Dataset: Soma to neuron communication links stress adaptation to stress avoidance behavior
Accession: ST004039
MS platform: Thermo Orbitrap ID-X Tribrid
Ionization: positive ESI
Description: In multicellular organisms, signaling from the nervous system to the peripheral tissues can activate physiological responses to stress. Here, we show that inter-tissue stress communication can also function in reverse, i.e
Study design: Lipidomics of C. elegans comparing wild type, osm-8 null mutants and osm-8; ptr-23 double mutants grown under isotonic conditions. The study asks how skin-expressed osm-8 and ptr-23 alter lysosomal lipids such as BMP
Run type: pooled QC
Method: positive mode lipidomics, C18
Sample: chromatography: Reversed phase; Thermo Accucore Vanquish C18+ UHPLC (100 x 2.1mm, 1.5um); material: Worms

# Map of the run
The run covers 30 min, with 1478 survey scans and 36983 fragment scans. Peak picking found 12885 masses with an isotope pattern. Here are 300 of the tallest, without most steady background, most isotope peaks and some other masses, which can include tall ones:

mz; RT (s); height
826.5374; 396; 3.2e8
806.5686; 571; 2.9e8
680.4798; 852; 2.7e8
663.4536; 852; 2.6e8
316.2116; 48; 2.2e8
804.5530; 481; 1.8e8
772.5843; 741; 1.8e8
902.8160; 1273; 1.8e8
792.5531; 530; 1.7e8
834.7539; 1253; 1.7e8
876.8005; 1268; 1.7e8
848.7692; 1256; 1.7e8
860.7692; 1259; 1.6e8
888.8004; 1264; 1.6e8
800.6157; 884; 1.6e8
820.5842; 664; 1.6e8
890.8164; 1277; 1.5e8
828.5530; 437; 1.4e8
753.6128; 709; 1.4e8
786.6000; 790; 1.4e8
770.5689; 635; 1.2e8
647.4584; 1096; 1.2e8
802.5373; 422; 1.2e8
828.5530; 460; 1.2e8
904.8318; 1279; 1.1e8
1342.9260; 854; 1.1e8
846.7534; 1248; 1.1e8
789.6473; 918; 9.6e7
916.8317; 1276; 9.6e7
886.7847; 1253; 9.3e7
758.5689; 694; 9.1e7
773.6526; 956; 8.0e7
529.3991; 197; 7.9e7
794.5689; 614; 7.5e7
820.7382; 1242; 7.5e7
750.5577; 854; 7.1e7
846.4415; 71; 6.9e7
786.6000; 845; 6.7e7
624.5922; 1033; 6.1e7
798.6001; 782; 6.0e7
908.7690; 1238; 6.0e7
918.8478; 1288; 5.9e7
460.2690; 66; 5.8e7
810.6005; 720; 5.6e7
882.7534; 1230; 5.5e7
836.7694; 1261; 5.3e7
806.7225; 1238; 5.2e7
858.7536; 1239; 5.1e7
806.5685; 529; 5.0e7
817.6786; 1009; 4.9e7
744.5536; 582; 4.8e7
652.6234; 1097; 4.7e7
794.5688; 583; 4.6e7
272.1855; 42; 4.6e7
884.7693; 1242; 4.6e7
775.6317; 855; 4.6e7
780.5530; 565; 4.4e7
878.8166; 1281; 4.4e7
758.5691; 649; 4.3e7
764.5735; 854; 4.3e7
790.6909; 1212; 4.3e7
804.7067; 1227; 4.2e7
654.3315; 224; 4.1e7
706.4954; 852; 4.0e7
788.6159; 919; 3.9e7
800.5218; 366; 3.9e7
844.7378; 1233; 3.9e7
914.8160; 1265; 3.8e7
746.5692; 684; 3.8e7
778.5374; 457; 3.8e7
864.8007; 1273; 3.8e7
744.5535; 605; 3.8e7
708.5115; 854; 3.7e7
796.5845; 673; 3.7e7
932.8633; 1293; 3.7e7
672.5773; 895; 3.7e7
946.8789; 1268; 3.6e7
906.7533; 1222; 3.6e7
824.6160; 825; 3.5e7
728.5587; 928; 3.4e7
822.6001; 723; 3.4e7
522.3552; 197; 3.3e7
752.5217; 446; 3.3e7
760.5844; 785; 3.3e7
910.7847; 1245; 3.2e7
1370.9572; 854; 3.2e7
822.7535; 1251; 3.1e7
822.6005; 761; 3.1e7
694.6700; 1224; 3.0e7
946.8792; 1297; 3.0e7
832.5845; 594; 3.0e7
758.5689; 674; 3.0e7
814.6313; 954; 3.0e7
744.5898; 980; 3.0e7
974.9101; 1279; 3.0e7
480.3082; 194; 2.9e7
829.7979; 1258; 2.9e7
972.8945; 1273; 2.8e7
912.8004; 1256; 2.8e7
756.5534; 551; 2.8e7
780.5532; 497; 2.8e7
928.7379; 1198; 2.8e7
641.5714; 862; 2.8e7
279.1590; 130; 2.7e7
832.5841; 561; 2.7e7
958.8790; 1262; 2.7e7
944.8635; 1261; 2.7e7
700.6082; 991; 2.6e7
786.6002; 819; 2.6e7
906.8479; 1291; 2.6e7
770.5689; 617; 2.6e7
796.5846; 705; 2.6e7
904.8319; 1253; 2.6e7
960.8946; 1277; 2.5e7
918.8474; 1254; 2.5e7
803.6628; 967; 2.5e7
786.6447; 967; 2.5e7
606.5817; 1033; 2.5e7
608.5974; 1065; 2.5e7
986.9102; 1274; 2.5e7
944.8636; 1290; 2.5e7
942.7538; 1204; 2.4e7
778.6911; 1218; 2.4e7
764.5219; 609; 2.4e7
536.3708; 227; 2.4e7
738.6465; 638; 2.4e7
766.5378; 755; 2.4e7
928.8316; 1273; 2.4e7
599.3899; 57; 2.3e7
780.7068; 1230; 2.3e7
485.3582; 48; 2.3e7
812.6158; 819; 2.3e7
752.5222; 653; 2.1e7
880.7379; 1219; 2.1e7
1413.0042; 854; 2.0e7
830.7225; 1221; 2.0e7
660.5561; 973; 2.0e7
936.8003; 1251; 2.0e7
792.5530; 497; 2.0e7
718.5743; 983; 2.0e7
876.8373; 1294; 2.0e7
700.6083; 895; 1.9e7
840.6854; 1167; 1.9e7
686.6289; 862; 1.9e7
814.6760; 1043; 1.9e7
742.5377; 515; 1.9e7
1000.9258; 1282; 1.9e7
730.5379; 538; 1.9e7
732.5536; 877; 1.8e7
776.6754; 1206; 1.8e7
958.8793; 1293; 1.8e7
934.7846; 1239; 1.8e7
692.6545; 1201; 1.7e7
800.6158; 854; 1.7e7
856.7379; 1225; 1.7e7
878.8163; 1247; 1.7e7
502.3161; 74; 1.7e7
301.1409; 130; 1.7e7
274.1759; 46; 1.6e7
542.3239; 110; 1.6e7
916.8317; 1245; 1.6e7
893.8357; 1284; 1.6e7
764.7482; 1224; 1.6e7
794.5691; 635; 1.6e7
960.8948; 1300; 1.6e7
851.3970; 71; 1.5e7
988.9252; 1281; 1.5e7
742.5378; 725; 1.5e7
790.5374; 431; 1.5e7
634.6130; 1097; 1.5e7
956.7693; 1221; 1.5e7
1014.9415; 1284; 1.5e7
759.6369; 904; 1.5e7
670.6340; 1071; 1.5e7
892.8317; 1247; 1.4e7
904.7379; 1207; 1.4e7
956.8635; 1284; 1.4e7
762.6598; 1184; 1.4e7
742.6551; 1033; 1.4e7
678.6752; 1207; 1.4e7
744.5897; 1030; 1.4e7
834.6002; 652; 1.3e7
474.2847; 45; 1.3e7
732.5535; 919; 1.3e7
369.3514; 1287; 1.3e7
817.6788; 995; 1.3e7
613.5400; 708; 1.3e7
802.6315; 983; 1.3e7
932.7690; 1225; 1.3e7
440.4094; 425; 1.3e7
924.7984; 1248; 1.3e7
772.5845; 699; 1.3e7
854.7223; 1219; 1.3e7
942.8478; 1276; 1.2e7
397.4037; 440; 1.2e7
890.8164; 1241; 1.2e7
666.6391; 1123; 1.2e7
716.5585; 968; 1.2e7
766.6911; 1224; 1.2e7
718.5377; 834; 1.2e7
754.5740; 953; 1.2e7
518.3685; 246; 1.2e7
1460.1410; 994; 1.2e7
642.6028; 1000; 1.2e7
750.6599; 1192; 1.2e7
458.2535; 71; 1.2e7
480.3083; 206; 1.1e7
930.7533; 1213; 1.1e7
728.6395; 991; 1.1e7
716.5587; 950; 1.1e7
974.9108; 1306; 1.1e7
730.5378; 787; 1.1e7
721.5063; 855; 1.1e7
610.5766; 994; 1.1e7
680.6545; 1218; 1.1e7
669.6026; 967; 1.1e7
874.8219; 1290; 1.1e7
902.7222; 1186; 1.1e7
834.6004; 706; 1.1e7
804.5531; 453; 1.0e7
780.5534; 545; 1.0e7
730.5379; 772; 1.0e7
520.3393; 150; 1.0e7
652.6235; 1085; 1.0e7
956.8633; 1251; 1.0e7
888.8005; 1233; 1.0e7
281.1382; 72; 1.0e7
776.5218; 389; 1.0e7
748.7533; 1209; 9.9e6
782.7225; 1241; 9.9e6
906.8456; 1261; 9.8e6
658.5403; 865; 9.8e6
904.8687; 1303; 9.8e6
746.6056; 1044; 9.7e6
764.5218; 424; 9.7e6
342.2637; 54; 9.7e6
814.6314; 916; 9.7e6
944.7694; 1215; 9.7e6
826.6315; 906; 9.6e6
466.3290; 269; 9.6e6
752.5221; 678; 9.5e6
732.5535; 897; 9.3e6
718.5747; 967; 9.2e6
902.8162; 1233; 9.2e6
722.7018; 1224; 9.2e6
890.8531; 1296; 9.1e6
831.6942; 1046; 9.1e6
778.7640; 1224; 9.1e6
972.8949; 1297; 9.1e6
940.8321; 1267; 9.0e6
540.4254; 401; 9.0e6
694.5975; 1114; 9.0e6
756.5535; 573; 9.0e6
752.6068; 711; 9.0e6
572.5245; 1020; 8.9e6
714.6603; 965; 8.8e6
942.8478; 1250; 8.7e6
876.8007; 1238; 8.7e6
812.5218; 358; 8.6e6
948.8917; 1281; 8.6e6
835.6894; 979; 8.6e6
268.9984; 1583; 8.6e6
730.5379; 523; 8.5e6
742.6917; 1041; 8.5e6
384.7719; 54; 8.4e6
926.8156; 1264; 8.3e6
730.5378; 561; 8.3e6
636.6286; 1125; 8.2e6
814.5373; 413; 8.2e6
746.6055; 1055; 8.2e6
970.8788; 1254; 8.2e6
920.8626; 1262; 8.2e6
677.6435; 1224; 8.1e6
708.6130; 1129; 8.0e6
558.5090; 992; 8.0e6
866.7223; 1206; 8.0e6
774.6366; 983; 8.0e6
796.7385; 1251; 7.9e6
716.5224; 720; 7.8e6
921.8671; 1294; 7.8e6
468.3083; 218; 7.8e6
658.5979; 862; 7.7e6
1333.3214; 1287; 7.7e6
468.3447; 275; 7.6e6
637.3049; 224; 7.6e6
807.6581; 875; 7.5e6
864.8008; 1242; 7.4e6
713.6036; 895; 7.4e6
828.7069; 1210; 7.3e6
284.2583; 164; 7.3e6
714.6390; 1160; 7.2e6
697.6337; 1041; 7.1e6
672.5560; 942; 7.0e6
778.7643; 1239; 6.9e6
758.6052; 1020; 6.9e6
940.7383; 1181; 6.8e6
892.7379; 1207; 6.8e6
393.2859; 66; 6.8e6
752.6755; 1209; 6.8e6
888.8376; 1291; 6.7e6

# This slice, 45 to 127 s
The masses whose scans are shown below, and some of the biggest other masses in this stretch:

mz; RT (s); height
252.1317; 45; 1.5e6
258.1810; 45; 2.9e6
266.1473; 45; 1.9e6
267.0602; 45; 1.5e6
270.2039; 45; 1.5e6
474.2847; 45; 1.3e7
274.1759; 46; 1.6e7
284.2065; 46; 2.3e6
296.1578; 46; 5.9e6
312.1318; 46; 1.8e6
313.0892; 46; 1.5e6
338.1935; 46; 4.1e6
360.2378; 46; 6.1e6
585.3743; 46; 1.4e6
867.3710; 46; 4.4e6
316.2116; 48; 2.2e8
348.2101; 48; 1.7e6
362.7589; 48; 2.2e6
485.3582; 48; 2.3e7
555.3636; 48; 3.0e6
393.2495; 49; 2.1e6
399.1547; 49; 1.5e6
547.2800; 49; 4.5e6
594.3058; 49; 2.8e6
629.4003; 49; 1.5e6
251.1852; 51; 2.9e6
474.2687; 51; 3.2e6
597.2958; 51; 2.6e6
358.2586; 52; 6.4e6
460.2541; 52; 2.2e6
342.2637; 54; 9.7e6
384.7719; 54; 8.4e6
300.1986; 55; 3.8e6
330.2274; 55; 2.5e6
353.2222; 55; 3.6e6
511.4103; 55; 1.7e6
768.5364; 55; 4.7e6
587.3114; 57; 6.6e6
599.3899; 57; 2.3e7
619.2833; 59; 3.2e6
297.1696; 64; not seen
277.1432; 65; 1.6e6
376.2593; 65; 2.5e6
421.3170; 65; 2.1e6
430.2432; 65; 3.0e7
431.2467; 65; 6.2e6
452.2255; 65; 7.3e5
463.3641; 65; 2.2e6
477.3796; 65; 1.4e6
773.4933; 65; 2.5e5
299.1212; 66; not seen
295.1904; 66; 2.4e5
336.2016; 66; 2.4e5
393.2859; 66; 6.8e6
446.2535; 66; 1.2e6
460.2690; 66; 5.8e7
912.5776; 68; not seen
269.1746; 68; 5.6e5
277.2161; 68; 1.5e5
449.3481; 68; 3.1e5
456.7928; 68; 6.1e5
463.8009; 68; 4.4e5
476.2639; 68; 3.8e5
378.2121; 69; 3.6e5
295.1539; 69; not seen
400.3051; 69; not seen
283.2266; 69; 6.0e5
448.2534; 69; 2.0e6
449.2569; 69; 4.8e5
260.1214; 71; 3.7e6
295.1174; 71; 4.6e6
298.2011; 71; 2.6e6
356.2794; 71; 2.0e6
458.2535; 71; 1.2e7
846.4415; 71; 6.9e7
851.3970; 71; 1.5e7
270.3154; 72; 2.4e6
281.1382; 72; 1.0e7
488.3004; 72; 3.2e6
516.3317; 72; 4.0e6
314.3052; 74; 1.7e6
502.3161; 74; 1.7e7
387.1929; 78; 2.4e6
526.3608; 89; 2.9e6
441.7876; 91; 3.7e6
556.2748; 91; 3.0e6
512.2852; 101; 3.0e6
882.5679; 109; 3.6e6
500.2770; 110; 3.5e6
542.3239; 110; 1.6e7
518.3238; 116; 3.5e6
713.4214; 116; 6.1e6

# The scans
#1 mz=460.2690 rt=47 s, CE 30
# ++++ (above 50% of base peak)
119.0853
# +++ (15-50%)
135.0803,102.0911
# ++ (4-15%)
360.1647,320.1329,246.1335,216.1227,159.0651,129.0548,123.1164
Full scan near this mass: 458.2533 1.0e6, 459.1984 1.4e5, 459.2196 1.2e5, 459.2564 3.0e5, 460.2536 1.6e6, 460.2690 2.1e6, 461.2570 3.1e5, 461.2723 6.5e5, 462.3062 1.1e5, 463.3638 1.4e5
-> Tentative formulas, best first: C26H38NO6+, score 0.84. Under C26H38NO6+: assigned product ions: 246.1335 C11H20NO5+, 216.1227 C10H18NO4+, 159.0651 C7H11O4+, 135.0803 C9H11O+, 129.0548 C6H9O3+, 123.1164 C9H15+, 119.0853 C9H11+, 102.0911 C5H12NO+. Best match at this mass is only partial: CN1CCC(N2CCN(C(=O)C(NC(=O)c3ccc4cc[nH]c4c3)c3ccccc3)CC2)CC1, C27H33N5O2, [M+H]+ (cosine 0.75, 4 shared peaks).

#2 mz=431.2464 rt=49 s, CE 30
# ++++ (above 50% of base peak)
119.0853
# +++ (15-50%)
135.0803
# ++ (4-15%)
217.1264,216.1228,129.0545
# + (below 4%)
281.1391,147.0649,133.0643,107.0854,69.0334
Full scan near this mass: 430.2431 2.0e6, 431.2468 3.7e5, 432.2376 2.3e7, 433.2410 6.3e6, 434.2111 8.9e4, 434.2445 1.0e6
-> The ion is C21H36NO8+. The selected precursor is its M+1 isotope peak.

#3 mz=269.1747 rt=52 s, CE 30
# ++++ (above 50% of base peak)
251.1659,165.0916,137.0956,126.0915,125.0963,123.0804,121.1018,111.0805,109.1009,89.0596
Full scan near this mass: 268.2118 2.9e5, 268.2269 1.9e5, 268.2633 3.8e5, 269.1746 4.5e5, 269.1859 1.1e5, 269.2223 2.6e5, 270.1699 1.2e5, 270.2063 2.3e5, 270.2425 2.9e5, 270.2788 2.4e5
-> Tentative composition C15H25O4+. The spectrum may be mixed.
Peaks:
- 109.1009 C8H13+
- 111.0805 C7H11O+
- 121.1018 C9H13+
- 123.0804 C8H11O+
- 125.0963 C8H13O+
- 137.0956 C9H13O+
- 165.0916 C10H13O2+

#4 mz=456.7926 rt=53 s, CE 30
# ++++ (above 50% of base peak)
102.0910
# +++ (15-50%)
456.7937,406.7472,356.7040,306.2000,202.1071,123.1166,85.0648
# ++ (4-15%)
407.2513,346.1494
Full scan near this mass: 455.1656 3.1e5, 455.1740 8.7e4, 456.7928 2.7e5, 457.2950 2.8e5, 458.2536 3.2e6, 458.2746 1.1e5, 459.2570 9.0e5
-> Low-mass fragments fit 123.1166 C9H15+, 102.0910 C5H12NO+, 85.0648 C5H9O+. Formula: undetermined. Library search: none. The spectrum may be mixed.

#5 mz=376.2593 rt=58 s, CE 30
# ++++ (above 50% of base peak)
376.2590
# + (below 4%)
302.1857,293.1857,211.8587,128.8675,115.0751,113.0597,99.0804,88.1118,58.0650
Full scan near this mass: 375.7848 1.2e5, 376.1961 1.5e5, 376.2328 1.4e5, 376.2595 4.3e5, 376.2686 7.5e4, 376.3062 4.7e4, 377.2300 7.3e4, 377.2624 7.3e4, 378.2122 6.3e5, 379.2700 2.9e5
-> Tentative composition C21H34N3O3+. This ion alone may not settle the call. The spectrum may be mixed.
Peaks:
- 58.0650 C3H8N+
- 88.1118 C5H14N+
- 99.0804 C6H11O+
- 113.0597 C6H9O2+
- 115.0751 C6H11O2+
- 293.1857 C16H25N2O3+ (C5H9N lost)
- 302.1857 C17H24N3O2+ (C4H10O lost)
- 376.2590 C21H34N3O3+ precursor

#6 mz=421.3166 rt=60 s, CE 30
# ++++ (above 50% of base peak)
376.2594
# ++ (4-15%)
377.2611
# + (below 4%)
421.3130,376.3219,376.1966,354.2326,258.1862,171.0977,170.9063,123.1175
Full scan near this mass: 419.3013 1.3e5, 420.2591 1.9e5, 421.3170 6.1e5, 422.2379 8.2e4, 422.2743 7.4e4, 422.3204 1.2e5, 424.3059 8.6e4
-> Tentative composition C23H41N4O3+. This scan alone may not settle the call.
Peaks:
- 376.2594 C21H34N3O3+ (C2H7N lost)
- 421.3130 C23H41N4O3+ precursor

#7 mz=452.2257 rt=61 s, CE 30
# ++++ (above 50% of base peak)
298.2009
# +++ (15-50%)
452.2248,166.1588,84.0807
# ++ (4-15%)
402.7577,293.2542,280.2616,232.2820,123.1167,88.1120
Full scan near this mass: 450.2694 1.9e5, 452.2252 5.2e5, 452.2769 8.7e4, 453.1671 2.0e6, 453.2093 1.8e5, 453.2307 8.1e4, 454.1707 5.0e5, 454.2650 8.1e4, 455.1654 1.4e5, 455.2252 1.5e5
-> C21H35NNaO8+; most likely C21H35NO8 as [M+Na]+. No structure assigned.
Structure candidates for C21H35NO8 [M+Na]+, most likely first:
- COC(=O)CCC(=O)OCCN1C(C)(C)CC(OC(=O)CCC(=O)OC)CC1(C)C, p=0.52
- not listed, p=0.48
Peaks:
- 84.0807 C5H10N+
- 88.1120 C5H14N+
- 123.1167 C9H15+
- 166.1588 C11H20N+
- 298.2009 C16H28NO4+
- 452.2248 C21H35NNaO8+ precursor

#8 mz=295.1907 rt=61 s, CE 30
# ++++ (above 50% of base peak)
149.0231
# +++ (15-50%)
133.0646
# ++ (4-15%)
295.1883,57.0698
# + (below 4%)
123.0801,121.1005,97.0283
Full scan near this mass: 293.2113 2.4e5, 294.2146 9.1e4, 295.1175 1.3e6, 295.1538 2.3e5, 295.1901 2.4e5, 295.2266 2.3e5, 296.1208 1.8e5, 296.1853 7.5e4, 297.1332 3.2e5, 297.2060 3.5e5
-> Tentative composition C17H27O4+. This scan alone may not settle the call. The spectrum may be mixed.
Peaks:
- 57.0698 C4H9+
- 133.0646 C9H9O+
- 149.0231 C8H5O3+
- 295.1883 C17H27O4+ precursor

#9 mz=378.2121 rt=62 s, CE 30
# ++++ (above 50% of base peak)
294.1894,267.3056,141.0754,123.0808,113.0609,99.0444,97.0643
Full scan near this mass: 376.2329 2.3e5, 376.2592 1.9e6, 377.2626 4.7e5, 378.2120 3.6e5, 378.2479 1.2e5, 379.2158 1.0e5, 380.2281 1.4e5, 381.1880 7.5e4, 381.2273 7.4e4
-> C17H32NO8+; most likely C17H28O8 as [M+NH4]+. No structure assigned. This scan alone may not settle the call.
Structure candidates for C17H28O8 [M+NH4]+, most likely first:
- C(OCC(COCC1CO1)(COCC1CO1)COCC1CO1)C1CO1, p=0.34
- CCC(=O)OCC(COC(=O)CC)(COC(=O)CC)COC(=O)CC, p=0.05
- not listed, p=0.61
Peaks:
- 97.0643 C6H9O+
- 99.0444 C5H7O2+
- 123.0808 C8H11O+

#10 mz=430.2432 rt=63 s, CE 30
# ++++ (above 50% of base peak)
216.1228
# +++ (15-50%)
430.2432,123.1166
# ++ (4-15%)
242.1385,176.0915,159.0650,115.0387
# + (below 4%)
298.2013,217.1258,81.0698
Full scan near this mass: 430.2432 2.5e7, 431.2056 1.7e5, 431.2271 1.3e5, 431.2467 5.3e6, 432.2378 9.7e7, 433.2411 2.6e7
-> Appears at about the same time as scan 7, and together they fit one molecule, C21H35NO8, as [M+Na]+ there and [M+H]+ here. That would make the ion C21H36NO8+.
Peaks:
- 115.0387 C5H7O3+
- 123.1166 C9H15+
- 159.0650 C7H11O4+
- 176.0915 C7H14NO4+
- 216.1228 C10H18NO4+
- 242.1385 C12H20NO4+
- 430.2432 C21H36NO8+ precursor

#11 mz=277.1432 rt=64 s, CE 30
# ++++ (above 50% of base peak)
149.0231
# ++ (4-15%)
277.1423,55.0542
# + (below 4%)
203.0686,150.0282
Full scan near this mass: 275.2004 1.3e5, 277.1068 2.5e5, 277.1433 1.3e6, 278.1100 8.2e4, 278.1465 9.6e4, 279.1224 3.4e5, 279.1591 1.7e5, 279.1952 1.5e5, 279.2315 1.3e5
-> The ion is C16H21O4+.
Peaks:
- 55.0542 C4H7+
- 149.0231 C8H5O3+
- 277.1423 C16H21O4+ precursor

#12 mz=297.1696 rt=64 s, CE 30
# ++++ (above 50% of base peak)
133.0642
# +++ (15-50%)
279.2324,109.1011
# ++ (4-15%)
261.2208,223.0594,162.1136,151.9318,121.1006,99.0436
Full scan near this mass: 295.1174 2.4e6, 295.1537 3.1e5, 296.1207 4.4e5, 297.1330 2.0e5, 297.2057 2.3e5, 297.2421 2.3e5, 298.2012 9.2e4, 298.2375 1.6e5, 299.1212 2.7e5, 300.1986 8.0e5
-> Tentative composition C16H25O5+. This ion alone may not settle the call.
Peaks:
- 99.0436 C5H7O2+
- 109.1011 C8H13+
- 121.1006 C9H13+
- 133.0642 C9H9O+

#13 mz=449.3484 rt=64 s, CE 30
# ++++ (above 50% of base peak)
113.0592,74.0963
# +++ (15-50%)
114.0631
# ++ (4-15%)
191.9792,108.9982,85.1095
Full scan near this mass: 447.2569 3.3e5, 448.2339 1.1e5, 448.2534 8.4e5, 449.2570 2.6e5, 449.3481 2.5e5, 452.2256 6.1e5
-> Low-mass fragments fit 113.0592 C6H9O2+, 74.0963 C4H12N+. Tentative formulas, best first: C25H45N4O3+, score 0.33. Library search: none. The spectrum may be mixed.

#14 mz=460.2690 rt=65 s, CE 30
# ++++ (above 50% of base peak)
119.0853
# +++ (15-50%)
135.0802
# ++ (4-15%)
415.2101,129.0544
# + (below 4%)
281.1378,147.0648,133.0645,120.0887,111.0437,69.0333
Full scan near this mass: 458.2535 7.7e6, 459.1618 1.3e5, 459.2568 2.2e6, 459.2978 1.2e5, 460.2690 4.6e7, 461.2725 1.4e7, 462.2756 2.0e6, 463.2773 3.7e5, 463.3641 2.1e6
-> Level 4: C26H38NO6+.
Peaks:
- 119.0853 C9H11+
- 129.0544 C6H9O3+
- 135.0802 C9H11O+
- 415.2101 C24H31O6+ (C2H7N lost)

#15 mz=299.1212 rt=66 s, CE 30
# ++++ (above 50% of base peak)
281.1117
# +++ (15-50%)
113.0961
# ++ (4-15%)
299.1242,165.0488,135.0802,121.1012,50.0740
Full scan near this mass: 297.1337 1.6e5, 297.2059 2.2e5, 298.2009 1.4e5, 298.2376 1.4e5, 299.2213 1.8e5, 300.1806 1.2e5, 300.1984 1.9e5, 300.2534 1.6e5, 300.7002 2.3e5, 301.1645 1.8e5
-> Low-mass fragments fit 135.0802 C9H11O+, 121.1012 C9H13+, 113.0961 C7H13O+. Formula: undetermined. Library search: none.

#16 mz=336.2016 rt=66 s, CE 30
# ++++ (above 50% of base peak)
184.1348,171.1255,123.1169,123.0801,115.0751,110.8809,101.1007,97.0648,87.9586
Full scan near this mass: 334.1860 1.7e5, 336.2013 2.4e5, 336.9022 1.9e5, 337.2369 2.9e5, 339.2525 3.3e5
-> Tentative composition C15H30NO7+. This scan alone may not settle the call.
Peaks:
- 97.0648 C6H9O+
- 115.0751 C6H11O2+
- 123.0801 C8H11O+
- 123.1169 C9H15+

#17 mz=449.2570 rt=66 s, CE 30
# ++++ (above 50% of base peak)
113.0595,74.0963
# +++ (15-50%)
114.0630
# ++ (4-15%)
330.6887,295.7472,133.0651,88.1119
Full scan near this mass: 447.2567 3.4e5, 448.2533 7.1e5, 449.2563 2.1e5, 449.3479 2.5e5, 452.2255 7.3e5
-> Low-mass fragments fit 113.0595 C6H9O2+, 88.1119 C5H14N+, 74.0963 C4H12N+. Formula: undetermined. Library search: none. The spectrum may be mixed.

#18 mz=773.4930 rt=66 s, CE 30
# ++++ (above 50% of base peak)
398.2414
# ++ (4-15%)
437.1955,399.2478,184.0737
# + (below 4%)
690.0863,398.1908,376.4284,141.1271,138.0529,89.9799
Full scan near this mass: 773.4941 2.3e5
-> Appears at about the same time as scan 5, and together they fit one molecule, C21H33N3O3, as [M+H]+ there and [2M+Na]+ here. So this ion is probably C42H66N6NaO6+.
Peaks:
- 398.2414 C21H33N3NaO3+
- 437.1955 C26H29O6+

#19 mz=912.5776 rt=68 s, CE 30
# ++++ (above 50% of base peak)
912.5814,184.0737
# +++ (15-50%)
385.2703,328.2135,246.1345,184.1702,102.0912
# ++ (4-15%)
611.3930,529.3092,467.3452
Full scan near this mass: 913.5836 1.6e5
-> Low-mass fragments fit 102.0912 C5H12NO+. Formula: undetermined. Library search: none.

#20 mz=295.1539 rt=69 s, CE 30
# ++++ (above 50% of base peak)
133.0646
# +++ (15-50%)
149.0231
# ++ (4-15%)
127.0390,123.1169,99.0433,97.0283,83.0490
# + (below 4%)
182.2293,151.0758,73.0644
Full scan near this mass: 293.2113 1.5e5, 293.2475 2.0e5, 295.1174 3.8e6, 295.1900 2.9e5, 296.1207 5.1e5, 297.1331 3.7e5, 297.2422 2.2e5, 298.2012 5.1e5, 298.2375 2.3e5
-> Tentative composition C16H23O5+.
Peaks:
- 83.0490 C5H7O+
- 97.0283 C5H5O2+
- 99.0433 C5H7O2+
- 123.1169 C9H15+
- 127.0390 C6H7O3+
- 133.0646 C9H9O+
- 149.0231 C8H5O3+

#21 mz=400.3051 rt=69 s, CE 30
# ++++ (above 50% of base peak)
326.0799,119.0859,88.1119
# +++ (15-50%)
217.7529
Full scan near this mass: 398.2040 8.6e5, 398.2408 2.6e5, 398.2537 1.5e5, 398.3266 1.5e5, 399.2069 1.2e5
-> Tentative composition C22H42NO5+.
Structure candidates for C22H38O5 [M+NH4]+, most likely first:
- misoprostol, CCCCC(C)(O)CC=CC1C(O)CC(=O)C1CCCCCCC(=O)OC, p=0.14
- not listed, p=0.86
Peaks:
- 88.1119 C5H14N+
- 119.0859 C9H11+

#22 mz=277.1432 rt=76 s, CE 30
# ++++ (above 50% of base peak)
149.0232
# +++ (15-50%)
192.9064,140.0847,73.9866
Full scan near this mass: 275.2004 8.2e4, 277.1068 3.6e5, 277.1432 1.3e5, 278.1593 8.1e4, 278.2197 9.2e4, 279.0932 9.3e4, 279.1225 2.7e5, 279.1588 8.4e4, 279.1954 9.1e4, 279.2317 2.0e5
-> Tentative composition C16H21O4+. This scan alone may not settle the call. The spectrum may be mixed.

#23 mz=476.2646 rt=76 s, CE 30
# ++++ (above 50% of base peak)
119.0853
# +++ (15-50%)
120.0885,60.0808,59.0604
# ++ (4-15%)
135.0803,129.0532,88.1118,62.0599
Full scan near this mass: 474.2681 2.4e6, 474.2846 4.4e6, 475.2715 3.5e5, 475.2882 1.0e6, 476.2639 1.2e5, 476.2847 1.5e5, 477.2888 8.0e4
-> Low-mass fragments fit 135.0803 C9H11O+, 119.0853 C9H11+, 88.1118 C5H14N+, 62.0599 C2H8NO+, 60.0808 C3H10N+, 59.0604 C2H7N2+. Formula: undetermined. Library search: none. The spectrum may be mixed.

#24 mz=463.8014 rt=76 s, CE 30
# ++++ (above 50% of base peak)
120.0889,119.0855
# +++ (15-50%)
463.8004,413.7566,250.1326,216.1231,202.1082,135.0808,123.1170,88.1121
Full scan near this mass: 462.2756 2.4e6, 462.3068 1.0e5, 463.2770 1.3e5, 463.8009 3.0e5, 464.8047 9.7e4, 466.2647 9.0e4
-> Low-mass fragments fit 123.1170 C9H15+, 119.0855 C9H11+, 88.1121 C5H14N+. Formula: undetermined. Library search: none.

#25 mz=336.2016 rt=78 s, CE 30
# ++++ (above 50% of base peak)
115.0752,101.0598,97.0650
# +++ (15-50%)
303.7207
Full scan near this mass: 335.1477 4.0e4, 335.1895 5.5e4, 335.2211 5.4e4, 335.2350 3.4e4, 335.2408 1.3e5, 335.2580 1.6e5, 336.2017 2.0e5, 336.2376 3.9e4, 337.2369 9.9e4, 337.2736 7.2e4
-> Tentative composition C15H30NO7+.
Peaks:
- 97.0650 C6H9O+
- 101.0598 C5H9O2+
- 115.0752 C6H11O2+

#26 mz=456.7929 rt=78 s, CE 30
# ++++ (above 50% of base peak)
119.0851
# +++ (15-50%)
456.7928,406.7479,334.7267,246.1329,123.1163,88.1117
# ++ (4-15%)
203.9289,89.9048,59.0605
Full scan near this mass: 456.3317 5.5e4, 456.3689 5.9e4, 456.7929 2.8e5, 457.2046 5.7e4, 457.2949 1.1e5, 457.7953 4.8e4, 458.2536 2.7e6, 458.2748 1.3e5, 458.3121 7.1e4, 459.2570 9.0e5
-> Low-mass fragments fit 123.1163 C9H15+, 119.0851 C9H11+, 88.1117 C5H14N+, 59.0605 C2H7N2+. Formula: undetermined. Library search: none. The spectrum may be mixed.

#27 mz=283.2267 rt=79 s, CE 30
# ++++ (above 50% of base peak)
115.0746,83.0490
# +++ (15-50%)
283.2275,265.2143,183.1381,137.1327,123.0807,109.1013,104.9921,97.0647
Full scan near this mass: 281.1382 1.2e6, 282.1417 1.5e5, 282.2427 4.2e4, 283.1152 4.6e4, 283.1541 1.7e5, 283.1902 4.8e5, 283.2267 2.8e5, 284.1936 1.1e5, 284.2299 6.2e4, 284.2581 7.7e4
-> Tentative composition C17H31O3+. The spectrum may be mixed.
Peaks:
- 83.0490 C5H7O+
- 97.0647 C6H9O+
- 109.1013 C8H13+
- 115.0746 C6H11O2+
- 123.0807 C8H11O+
- 137.1327 C10H17+
- 183.1381 C11H19O2+
- 283.2275 C17H31O3+ precursor

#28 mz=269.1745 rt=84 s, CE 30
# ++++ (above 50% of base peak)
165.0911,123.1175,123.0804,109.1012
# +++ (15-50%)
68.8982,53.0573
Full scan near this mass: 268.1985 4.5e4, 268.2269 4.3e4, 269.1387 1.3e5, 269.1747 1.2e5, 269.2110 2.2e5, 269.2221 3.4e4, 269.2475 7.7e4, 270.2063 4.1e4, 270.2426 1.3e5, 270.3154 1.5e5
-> The ion is C15H25O4+.
Peaks:
- 109.1012 C8H13+
- 123.0804 C8H11O+
- 123.1175 C9H15+
- 165.0911 C10H13O2+

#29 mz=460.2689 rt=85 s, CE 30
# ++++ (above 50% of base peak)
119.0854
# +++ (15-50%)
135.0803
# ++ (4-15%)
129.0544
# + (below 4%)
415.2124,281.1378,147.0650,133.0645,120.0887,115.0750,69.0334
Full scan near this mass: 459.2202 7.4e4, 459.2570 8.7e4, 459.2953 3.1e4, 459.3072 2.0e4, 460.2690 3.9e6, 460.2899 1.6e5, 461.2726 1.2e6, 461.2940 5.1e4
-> Formula only (level 4): ion C26H38NO6+; adduct uncertain.
Peaks:
- 119.0854 C9H11+
- 129.0544 C6H9O3+
- 135.0803 C9H11O+

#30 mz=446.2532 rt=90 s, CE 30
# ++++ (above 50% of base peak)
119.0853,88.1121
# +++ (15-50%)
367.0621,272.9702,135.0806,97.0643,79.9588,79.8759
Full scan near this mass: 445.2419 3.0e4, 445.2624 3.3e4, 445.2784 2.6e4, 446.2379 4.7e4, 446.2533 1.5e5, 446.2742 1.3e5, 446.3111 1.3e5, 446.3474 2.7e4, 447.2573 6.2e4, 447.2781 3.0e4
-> Tentative composition C25H36NO6+. This ion alone may not settle the call. The spectrum may be mixed.
Peaks:
- 88.1121 C5H14N+
- 97.0643 C6H9O+
- 119.0853 C9H11+
- 135.0806 C9H11O+

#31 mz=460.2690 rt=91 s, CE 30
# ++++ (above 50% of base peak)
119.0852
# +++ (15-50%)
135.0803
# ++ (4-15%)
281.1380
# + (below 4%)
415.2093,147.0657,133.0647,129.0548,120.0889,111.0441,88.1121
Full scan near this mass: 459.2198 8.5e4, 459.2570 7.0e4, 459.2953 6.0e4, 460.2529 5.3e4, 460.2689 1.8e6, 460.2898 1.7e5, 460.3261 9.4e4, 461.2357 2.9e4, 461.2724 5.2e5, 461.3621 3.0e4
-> Tentative composition C26H38NO6+. This scan alone may not settle the call.
Peaks:
- 119.0852 C9H11+
- 135.0803 C9H11O+
- 281.1380 C15H21O5+

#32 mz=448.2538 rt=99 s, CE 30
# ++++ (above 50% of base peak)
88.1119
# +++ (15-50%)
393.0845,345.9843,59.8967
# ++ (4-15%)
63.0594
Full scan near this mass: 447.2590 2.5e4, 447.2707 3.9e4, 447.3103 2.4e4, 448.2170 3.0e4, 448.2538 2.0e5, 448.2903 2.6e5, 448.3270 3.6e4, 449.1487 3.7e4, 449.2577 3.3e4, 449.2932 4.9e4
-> Tentative composition C21H38NO9+. This ion alone may not settle the call. The spectrum may be mixed.
Peaks:
- 88.1119 C5H14N+

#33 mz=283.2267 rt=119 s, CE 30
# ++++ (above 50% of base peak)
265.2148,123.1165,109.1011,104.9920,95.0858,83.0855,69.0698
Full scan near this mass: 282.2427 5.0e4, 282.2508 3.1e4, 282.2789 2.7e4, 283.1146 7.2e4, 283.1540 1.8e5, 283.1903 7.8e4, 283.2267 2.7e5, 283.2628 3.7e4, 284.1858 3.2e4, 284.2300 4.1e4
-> Tentative composition C17H31O3+. The spectrum may be mixed.
Structure candidates for C17H30O3 [M+H]+, most likely first:
- [(4E)-5,9-dimethyldeca-4,8-dienyl] 2-methylpropyl carbonate, CC(C)=CCCC(C)=CCCCOC(=O)OCC(C)C, p=0.08
- ethyl 9-(3,3-dimethyloxiran-2-yl)-3,7-dimethylnon-2-enoate, CCOC(=O)C=C(C)CCCC(C)CCC1OC1(C)C, p=0.04
- not listed, p=0.88
Peaks:
- 69.0698 C5H9+
- 83.0855 C6H11+
- 95.0858 C7H11+
- 109.1011 C8H13+
- 123.1165 C9H15+
- 265.2148 C17H29O2+ (H2O lost)

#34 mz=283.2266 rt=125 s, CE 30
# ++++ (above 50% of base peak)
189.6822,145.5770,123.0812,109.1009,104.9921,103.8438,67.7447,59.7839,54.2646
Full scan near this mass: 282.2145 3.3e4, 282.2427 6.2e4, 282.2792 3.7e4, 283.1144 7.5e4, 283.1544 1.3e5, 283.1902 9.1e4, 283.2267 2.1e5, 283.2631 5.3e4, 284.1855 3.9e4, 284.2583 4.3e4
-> The ion is C17H31O3+. This scan alone may not settle the call. Some main peaks are unassigned, so the spectrum may be mixed. The spectrum may be mixed.

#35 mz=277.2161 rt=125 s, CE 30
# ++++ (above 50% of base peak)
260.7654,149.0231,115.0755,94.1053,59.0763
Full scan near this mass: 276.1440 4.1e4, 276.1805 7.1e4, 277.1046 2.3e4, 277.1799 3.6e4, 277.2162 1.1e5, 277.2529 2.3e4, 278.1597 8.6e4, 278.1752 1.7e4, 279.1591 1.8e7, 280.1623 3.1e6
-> The ion is C18H29O2+. This ion alone may not settle the call. Some main peaks are unassigned, so the spectrum may be mixed.

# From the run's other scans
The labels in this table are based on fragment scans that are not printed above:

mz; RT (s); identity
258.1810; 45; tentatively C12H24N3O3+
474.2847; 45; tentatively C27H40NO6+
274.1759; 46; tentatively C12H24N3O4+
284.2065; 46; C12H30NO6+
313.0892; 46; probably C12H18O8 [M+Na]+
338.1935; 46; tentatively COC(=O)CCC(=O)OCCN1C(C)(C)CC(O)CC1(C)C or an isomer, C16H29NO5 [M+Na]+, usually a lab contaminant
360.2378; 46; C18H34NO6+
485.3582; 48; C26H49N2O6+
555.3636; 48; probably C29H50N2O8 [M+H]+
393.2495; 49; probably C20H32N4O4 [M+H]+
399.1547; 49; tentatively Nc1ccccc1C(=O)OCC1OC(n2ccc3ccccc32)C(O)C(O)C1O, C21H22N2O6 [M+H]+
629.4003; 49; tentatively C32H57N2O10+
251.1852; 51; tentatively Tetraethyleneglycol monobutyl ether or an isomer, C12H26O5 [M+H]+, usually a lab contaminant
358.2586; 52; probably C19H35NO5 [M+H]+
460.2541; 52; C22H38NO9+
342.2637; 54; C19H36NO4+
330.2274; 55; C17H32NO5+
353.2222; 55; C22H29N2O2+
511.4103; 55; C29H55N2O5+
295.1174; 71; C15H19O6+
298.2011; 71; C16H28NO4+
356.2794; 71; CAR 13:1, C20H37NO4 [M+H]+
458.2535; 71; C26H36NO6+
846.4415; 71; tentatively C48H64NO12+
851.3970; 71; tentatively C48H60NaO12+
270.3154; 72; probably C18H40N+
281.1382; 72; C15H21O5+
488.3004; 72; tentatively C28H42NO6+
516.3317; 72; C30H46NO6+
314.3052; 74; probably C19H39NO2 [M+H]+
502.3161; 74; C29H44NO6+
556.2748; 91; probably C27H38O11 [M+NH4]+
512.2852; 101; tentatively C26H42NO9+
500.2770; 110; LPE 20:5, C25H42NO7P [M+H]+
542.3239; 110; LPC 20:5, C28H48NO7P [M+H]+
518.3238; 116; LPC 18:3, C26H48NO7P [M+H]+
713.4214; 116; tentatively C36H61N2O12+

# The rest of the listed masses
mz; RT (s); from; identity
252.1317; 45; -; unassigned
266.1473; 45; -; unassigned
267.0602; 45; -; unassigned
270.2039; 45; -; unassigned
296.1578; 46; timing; probably [M+Na]+ of the molecule that gives 274.1759 (tentatively C12H23N3O4)
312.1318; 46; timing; probably [M+K]+ of the molecule that gives 274.1759 (tentatively C12H23N3O4)
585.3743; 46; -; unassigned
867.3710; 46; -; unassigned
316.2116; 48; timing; probably [M+H]+ of the molecule that gives 338.1935 (tentatively COC(=O)CCC(=O)OCCN1C(C)(C)CC(O)CC1(C)C or an isomer), usually a lab contaminant
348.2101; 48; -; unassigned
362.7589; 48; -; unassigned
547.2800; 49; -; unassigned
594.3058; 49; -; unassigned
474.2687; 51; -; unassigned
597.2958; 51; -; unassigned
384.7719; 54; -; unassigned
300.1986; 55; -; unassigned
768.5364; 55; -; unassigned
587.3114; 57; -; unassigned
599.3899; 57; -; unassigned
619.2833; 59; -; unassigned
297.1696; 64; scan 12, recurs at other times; tentatively C16H25O5+ (not in the survey scan, so doubtful) (perhaps background, or a peak's tail)
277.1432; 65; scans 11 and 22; C16H21O4+
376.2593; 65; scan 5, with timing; probably [M+H]+ of the molecule that gives 773.4933 (C21H33N3O3)
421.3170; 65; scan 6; tentatively C23H41N4O3+
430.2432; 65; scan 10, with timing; probably [M+H]+ of the molecule that gives 452.2255 (C21H35NO8)
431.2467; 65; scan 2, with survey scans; probably an isotope peak of 430.2432
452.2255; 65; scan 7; probably C21H35NO8 [M+Na]+
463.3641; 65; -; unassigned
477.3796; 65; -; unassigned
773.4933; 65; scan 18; probably C21H33N3O3 [2M+Na]+
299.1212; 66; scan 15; unassigned
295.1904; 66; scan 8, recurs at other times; tentatively C17H27O4+ (the spectrum may be mixed) (perhaps background, or a peak's tail)
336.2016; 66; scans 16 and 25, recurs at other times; tentatively C15H30NO7+ (perhaps background, or a peak's tail)
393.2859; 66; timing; probably [M+NH4]+ of the molecule that gives 773.4933 (C21H33N3O3)
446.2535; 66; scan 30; tentatively C25H36NO6+ (the spectrum may be mixed)
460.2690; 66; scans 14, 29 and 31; C26H38NO6+
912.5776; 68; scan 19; unassigned
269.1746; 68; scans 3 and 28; tentatively C15H25O4+ (the spectrum may be mixed)
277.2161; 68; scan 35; probably C18H29O2+ (the spectrum may be mixed)
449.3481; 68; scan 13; unassigned
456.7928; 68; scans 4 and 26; unassigned
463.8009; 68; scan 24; unassigned
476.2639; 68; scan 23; unassigned
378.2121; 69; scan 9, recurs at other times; probably C17H28O8 [M+NH4]+ (perhaps background, or a peak's tail)
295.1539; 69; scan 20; tentatively C16H23O5+ (not in the survey scan, so doubtful)
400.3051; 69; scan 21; tentatively C22H42NO5+ (not in the survey scan, so doubtful)
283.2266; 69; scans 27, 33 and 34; tentatively C17H31O3+ (the spectrum may be mixed)
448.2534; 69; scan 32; tentatively C21H38NO9+ (the spectrum may be mixed)
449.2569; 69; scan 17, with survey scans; probably an isotope peak of 446.2535
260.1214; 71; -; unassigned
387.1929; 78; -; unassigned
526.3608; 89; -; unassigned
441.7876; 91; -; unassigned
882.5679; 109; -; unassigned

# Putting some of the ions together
- At 46 s, 2 masses probably come from one molecule, tentatively COC(=O)CCC(=O)OCCN1C(C)(C)CC(O)CC1(C)C or an isomer (C16H29NO5), usually a lab contaminant: 338.1935 [M+Na]+ and 316.2116 [M+H]+.
- At 46 s, 3 masses probably come from one molecule, C12H23N3O4: 274.1759 [M+H]+, 296.1578 [M+Na]+ and 312.1318 [M+K]+.
- At 65 s, 2 masses probably come from one molecule, C21H35NO8: 452.2255 [M+Na]+ and 430.2432 [M+H]+.
- At 65 s, 3 masses probably come from one molecule, C21H33N3O3: 773.4933 [2M+Na]+, 376.2593 [M+H]+ and 393.2859 [M+NH4]+.